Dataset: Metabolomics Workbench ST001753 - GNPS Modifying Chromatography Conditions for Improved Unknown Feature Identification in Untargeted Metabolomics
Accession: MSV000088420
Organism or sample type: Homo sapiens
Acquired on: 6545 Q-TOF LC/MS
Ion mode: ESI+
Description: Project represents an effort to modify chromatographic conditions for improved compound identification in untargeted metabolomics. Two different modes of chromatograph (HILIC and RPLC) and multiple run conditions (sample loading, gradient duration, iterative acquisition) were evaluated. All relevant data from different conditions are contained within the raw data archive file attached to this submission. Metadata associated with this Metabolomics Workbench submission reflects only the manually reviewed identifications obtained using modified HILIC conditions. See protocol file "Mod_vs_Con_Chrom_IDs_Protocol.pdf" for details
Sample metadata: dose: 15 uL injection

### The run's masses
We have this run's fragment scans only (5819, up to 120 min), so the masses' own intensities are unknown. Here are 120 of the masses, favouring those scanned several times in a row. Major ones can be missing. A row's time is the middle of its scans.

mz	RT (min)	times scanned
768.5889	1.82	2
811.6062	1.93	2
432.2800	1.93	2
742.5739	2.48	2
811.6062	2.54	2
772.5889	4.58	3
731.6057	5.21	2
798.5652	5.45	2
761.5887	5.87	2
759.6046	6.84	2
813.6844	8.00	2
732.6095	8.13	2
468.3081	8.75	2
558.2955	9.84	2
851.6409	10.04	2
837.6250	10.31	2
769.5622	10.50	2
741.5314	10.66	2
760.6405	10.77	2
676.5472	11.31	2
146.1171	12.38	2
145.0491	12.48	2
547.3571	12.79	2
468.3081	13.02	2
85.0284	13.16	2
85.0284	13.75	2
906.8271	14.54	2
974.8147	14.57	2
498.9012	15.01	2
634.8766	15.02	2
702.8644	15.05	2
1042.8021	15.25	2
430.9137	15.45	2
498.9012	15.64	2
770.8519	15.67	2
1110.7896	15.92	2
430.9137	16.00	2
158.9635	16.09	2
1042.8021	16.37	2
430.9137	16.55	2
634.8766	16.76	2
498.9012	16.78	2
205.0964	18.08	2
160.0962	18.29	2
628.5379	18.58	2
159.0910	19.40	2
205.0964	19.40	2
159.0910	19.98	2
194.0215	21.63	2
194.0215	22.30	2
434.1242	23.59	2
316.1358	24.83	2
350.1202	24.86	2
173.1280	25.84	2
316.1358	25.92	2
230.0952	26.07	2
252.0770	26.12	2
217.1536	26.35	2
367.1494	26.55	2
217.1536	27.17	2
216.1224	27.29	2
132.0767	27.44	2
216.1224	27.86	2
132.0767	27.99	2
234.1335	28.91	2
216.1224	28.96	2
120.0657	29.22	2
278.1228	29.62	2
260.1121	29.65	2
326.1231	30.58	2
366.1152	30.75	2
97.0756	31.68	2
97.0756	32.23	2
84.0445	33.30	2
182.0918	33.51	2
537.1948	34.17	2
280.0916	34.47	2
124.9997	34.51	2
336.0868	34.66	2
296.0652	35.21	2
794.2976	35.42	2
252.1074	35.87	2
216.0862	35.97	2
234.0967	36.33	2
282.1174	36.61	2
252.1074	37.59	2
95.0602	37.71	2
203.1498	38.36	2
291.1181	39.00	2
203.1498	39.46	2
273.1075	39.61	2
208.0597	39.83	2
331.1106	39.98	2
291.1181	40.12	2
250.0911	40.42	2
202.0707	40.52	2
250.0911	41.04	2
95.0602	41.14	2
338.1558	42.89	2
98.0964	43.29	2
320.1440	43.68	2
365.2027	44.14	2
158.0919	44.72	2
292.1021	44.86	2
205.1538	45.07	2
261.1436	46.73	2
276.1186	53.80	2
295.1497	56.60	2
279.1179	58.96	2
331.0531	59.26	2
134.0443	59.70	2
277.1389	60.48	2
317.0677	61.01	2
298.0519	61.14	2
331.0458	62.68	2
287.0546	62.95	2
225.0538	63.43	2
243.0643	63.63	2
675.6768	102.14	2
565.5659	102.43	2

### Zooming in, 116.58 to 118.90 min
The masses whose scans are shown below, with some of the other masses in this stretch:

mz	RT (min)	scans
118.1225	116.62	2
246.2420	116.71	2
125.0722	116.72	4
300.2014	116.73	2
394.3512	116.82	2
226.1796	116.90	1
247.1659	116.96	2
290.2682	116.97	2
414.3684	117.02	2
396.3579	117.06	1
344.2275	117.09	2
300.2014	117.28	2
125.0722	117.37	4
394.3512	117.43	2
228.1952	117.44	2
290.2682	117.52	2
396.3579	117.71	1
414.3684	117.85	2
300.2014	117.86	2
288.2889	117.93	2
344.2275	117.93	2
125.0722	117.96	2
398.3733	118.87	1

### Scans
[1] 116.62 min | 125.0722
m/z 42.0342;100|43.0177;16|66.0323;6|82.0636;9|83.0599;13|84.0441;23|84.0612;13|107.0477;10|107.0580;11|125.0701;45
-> Ion C6H9N2O+, likely [M+H]+ of C6H8N2O; structure open. Estimated probability 0.85.
Structure candidates for C6H8N2O [M+H]+, most likely first:
- 0.08 2,4-dimethyl-1H-pyrimidin-6-one, Cc1cc(=O)[nH]c(C)n1
- 0.08 2,5-dimethyl-5H-pyrimidin-4-one, CC1=NC(=O)C(C)C=N1
- 0.06 5-methyl-7,7a-dihydroimidazo[5,1-b][1,3]oxazole, CC1=NCC2OC=CN12
- 0.05 7-methyl-1,4-dihydro-1,4-diazepin-5-one, CC1=CC(=O)NC=CN1
- 0.73 none of these
Fragment ions:
- 125.0701: C6H9N2O+ precursor
- 84.0441: C4H6NO+ (C2H3N lost)
- 83.0599: C4H7N2+ (C2H2O lost)
- 43.0177: C2H3O+ (C4H6N2 lost)
- 42.0342: C2H4N+ (C4H5NO lost)

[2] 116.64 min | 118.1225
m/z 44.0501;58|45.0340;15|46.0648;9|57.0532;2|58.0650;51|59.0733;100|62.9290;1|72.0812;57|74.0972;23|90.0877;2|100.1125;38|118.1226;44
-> [M+H]+ of C6H15NO, probably N,N-Diethylethanolamine, CCN(CC)CCO. Estimated probability 0.80. Class: Organonitrogen compounds.
Structure candidates for C6H15NO [M+H]+, most likely first:
- 0.80 N,N-Diethylethanolamine, CCN(CC)CCO
- 0.20 none of these
Fragment ions:
- 118.1226: C6H16NO+ precursor
- 100.1125: C6H14N+ (H2O lost)
- 74.0972: C4H12N+ (C2H4O lost)
- 72.0812: C4H10N+ (C2H6O lost)
- 58.0650: C3H8N+ (C3H8O lost)
- 46.0648: C2H8N+ (C4H8O lost)
- 45.0340: C2H5O+ (C4H11N lost)
- 44.0501: C2H6N+ (C4H10O lost)

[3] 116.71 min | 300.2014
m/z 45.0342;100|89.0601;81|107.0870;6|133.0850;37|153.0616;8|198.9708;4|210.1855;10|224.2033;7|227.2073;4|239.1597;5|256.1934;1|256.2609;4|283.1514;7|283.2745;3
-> [M+NH4]+ of C12H26O7, probably Hexaethylene glycol, OCCOCCOCCOCCOCCOCCO. Estimated probability 0.89.
Structure candidates for C12H26O7 [M+NH4]+, most likely first:
- 0.89 Hexaethylene glycol, OCCOCCOCCOCCOCCOCCO
- 0.11 none of these
Fragment ions:
- 133.0850: C6H13O3+ (*CCOCCOCCO)
- 89.0601: C4H9O2+ (*CCOCCO)
- 45.0342: C2H5O+

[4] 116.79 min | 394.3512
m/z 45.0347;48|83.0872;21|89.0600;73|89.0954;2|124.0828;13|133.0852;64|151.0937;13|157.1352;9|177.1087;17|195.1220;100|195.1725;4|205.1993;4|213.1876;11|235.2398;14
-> Ion C21H48NO5+, likely [M+NH4]+ of C21H44O5; structure open. Estimated probability 0.84. Class: Organooxygen compounds. A better scan would help confirm this.
Structure candidates for C21H44O5 [M+NH4]+, most likely first:
- 0.13 2-[2-[2-(2-tridecoxyethoxy)ethoxy]ethoxy]ethanol, CCCCCCCCCCCCCOCCOCCOCCOCCO
- 0.03 CCCCCCCCCCCC(C)OCCOCCOCCOCCO (in silico)
- 0.84 none of these
Fragment ions:
- 195.1220: C8H19O5+

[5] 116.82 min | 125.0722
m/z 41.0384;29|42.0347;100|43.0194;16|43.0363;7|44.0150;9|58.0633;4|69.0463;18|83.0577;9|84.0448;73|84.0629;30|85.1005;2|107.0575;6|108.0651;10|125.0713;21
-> By mass alone: 84.0448 C4H6NO+, 42.0347 C2H4N+, 41.0384 C3H5+.

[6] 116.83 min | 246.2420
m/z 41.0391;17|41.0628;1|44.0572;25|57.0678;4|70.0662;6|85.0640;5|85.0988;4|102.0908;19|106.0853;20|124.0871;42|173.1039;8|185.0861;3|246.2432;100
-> Best ion formula, uncertain: C14H32NO2+.

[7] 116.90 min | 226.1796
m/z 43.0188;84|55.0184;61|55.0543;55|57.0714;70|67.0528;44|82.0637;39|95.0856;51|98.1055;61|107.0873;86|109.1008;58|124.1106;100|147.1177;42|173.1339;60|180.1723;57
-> Best ion formula, uncertain: C13H24NO2+.

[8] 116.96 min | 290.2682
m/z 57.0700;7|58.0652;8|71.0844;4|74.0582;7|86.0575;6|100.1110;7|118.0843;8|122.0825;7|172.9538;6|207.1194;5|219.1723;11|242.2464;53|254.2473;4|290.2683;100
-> Ion C16H36NO3+, likely [M+H]+ of C16H35NO3; structure open. Estimated probability 0.82.
Structure candidates, most likely first:
- 0.07 hydroxyhexadecanoate, CCCCCCCCCCCCCCC(O)C(=O)O as [M+NH4]+
- 0.04 N,N-bis(2-hydroxyethyl)dodecan-1-amine oxide, CCCCCCCCCCCC[N+]([O-])(CCO)CCO as [M+H]+
- 0.89 none of these
Fragment ions:
- 290.2683: C16H36NO3+ precursor
- 254.2473: C16H32NO+ (2 H2O lost)
- 242.2464: C15H32NO+ (CH4O2 lost)
- 100.1110: C6H14N+
- 71.0844: C5H11+
- 58.0652: C3H8N+
- 57.0700: C4H9+

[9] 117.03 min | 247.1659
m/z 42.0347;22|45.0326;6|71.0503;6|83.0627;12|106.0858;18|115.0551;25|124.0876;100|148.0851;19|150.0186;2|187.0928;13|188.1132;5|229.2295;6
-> Best ion formula, uncertain: C12H19N6+. A better scan would help confirm this. Estimated probability 0.89.
Fragment ions:
- 124.0876: C6H10N3+
- 42.0347: C2H4N+

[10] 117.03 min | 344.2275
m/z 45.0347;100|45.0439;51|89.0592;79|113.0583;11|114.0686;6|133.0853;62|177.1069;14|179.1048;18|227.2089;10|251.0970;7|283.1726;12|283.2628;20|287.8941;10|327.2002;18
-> The ion is C14H34NO8+. A better scan would help confirm this.

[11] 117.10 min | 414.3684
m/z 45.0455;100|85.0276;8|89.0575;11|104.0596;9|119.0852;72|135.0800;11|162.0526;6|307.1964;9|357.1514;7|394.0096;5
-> Ranked ion formulas (unconfirmed): C23H48N3O3+, score 0.48. By mass alone: 119.0852 C9H11+.

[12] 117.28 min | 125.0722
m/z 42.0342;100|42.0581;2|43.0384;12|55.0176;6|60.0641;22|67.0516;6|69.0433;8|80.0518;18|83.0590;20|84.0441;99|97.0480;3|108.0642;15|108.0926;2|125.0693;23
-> Precursor loses CH3NO to 80.0518. By mass alone: 84.0441 C4H6NO+, 55.0176 C3H3O+, 42.0342 C2H4N+.

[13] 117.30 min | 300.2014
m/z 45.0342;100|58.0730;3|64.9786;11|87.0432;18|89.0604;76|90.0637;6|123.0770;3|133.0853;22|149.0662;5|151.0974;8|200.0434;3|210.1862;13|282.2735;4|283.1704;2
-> [M+NH4]+ of C12H26O7, probably Hexaethylene glycol, OCCOCCOCCOCCOCCOCCO. Estimated probability 0.88.
Structure candidates for C12H26O7 [M+NH4]+, most likely first:
- 0.88 Hexaethylene glycol, OCCOCCOCCOCCOCCOCCO
- 0.12 none of these
Fragment ions:
- 151.0974: C6H15O4+ (*OCCOCCOCCO)
- 133.0853: C6H13O3+ (*CCOCCOCCO)
- 89.0604: C4H9O2+ (*CCOCCO)
- 87.0432: C4H7O2+
- 45.0342: C2H5O+

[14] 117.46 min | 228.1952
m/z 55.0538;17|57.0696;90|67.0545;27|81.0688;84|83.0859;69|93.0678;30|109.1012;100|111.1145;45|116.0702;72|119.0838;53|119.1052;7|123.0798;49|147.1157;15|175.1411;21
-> Ion C13H26NO2+, likely [M+H]+ of C13H25NO2; structure open. Estimated probability 0.70.
Structure candidates for C13H25NO2 [M+H]+, most likely first:
- 0.09 13-aminotridec-8-enoic acid, NCCCCC=CCCCCCCC(=O)O
- 0.05 CCCCCCCCCCCC(=O)C(N)=O (in silico)
- 0.86 none of these
Fragment ions:
- 147.1157: C11H15+
- 123.0798: C8H11O+
- 116.0702: C5H10NO2+
- 109.1012: C8H13+
- 83.0859: C6H11+
- 81.0688: C6H9+
- 67.0545: C5H7+
- 57.0696: C4H9+
- 55.0538: C4H7+

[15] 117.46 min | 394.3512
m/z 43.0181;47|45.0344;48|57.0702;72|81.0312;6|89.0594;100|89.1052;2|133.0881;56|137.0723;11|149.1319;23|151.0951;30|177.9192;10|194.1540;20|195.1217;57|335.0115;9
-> Best ion formula, uncertain: C21H48NO5+. Estimated probability 0.51.
Fragment ions:
- 195.1217: C8H19O5+
- 194.1540: C12H20NO+
- 149.1319: C11H17+
- 57.0702: C4H9+
- 45.0344: C2H5O+
- 43.0181: C2H3O+

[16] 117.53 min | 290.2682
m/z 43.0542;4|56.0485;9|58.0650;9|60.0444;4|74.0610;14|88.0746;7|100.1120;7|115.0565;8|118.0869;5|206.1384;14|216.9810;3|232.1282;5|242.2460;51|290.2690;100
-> Ion C16H36NO3+, likely [M+H]+ of C16H35NO3; structure open. Estimated probability 0.84.
Structure candidates for C16H35NO3 [M+H]+, most likely first:
- 0.29 N,N-bis(2-hydroxyethyl)dodecan-1-amine oxide, CCCCCCCCCCCC[N+]([O-])(CCO)CCO
- 0.71 none of these
Fragment ions:
- 290.2690: C16H36NO3+ precursor
- 242.2460: C15H32NO+ (CH4O2 lost)
- 118.0869: C5H12NO2+
- 100.1120: C6H14N+
- 88.0746: C4H10NO+
- 74.0610: C3H8NO+
- 60.0444: C2H6NO+
- 58.0650: C3H8N+
- 56.0485: C3H6N+
- 43.0542: C3H7+

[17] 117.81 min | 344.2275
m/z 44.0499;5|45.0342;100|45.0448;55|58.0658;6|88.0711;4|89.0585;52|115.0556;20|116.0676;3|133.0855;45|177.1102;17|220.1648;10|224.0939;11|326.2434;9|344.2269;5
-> [M+NH4]+ of C14H30O8; best candidate, uncertain: heptaethylene glycol, OCCOCCOCCOCCOCCOCCOCCO. This ion alone may not settle the call. Estimated probability 0.52.
Fragment ions:
- 344.2269: C14H34NO8+ precursor
- 133.0855: C6H13O3+
- 89.0585: C4H9O2+
- 45.0342: C2H5O+

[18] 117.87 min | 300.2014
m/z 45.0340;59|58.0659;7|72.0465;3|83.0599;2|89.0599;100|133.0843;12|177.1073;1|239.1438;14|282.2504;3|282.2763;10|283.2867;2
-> [M+NH4]+ of C12H26O7, probably Hexaethylene glycol, OCCOCCOCCOCCOCCOCCO. Estimated probability 0.89.
Structure candidates for C12H26O7 [M+NH4]+, most likely first:
- 0.89 Hexaethylene glycol, OCCOCCOCCOCCOCCOCCO
- 0.11 none of these
Fragment ions:
- 89.0599: C4H9O2+ (*CCOCCO)
- 45.0340: C2H5O+

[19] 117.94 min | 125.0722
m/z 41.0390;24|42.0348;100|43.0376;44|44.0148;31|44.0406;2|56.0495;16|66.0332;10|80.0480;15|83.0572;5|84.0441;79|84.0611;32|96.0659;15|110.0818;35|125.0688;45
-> By mass alone: 84.0441 C4H6NO+, 66.0332 C4H4N+, 56.0495 C3H6N+, 42.0348 C2H4N+, 41.0390 C3H5+.

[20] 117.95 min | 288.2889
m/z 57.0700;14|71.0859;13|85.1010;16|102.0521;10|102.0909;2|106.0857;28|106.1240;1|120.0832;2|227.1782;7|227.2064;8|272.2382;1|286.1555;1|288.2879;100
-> The ion is C17H38NO2+. Estimated probability 0.99.
Fragment ions:
- 288.2879: C17H38NO2+ precursor
- 106.0857: C4H12NO2+
- 102.0909: C5H12NO+
- 85.1010: C6H13+
- 71.0859: C5H11+
- 57.0700: C4H9+

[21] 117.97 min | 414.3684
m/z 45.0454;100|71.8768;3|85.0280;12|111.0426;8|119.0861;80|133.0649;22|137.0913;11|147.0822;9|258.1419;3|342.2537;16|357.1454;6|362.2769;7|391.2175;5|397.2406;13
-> Ranked ion formulas (unconfirmed): C23H48N3O3+, score 0.41. By mass alone: 119.0861 C9H11+, 85.0280 C4H5O2+.

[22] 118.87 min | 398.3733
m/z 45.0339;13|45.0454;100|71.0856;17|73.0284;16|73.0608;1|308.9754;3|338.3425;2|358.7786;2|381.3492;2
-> Formula C23H47N3O2 ([M+H]+), rings plus double bonds: 2. No structure assigned.
Fragment ions:
- 73.0284: C3H5O2+
- 71.0856: C5H11+
- 45.0339: C2H5O+

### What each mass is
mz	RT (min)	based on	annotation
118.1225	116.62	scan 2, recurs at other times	likely N,N-Diethylethanolamine, C6H15NO [M+H]+, usually a lab contaminant (perhaps background, or a peak's tail)
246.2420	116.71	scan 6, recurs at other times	tentatively C14H32NO2+ (perhaps background, or a peak's tail)
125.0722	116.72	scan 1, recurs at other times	probably C6H8N2O [M+H]+ (perhaps background, or a peak's tail)
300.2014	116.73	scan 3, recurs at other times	likely Hexaethylene glycol, C12H26O7 [M+NH4]+, usually a lab contaminant (perhaps background, or a peak's tail)
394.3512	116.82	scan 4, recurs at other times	probably C21H44O5 [M+NH4]+ (perhaps background, or a peak's tail)
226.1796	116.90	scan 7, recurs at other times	tentatively C13H24NO2+ (perhaps background, or a peak's tail)
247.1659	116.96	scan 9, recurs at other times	tentatively C12H19N6+ (perhaps background, or a peak's tail)
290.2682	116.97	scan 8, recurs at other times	probably C16H35NO3 [M+H]+ (perhaps background, or a peak's tail)
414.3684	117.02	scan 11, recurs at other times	unknown (perhaps background, or a peak's tail)
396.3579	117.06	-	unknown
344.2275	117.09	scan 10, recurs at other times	probably C14H34NO8+ (perhaps background, or a peak's tail)
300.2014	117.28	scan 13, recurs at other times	likely Hexaethylene glycol, C12H26O7 [M+NH4]+, usually a lab contaminant (perhaps background, or a peak's tail)
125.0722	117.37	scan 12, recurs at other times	unknown (perhaps background, or a peak's tail)
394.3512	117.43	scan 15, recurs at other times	tentatively C21H48NO5+ (perhaps background, or a peak's tail)
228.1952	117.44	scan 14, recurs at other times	probably C13H25NO2 [M+H]+ (perhaps background, or a peak's tail)
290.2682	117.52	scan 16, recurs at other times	probably C16H35NO3 [M+H]+ (perhaps background, or a peak's tail)
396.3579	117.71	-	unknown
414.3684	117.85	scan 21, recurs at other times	unknown (perhaps background, or a peak's tail)
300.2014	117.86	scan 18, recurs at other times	likely Hexaethylene glycol, C12H26O7 [M+NH4]+, usually a lab contaminant (perhaps background, or a peak's tail)
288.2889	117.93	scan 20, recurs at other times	C17H38NO2+ (perhaps background, or a peak's tail)
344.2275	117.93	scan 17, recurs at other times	tentatively heptaethylene glycol, C14H30O8 [M+NH4]+, usually a lab contaminant (perhaps background, or a peak's tail)
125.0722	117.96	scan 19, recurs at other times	unknown (perhaps background, or a peak's tail)
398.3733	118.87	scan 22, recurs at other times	probably C23H47N3O2 [M+H]+ (perhaps background, or a peak's tail)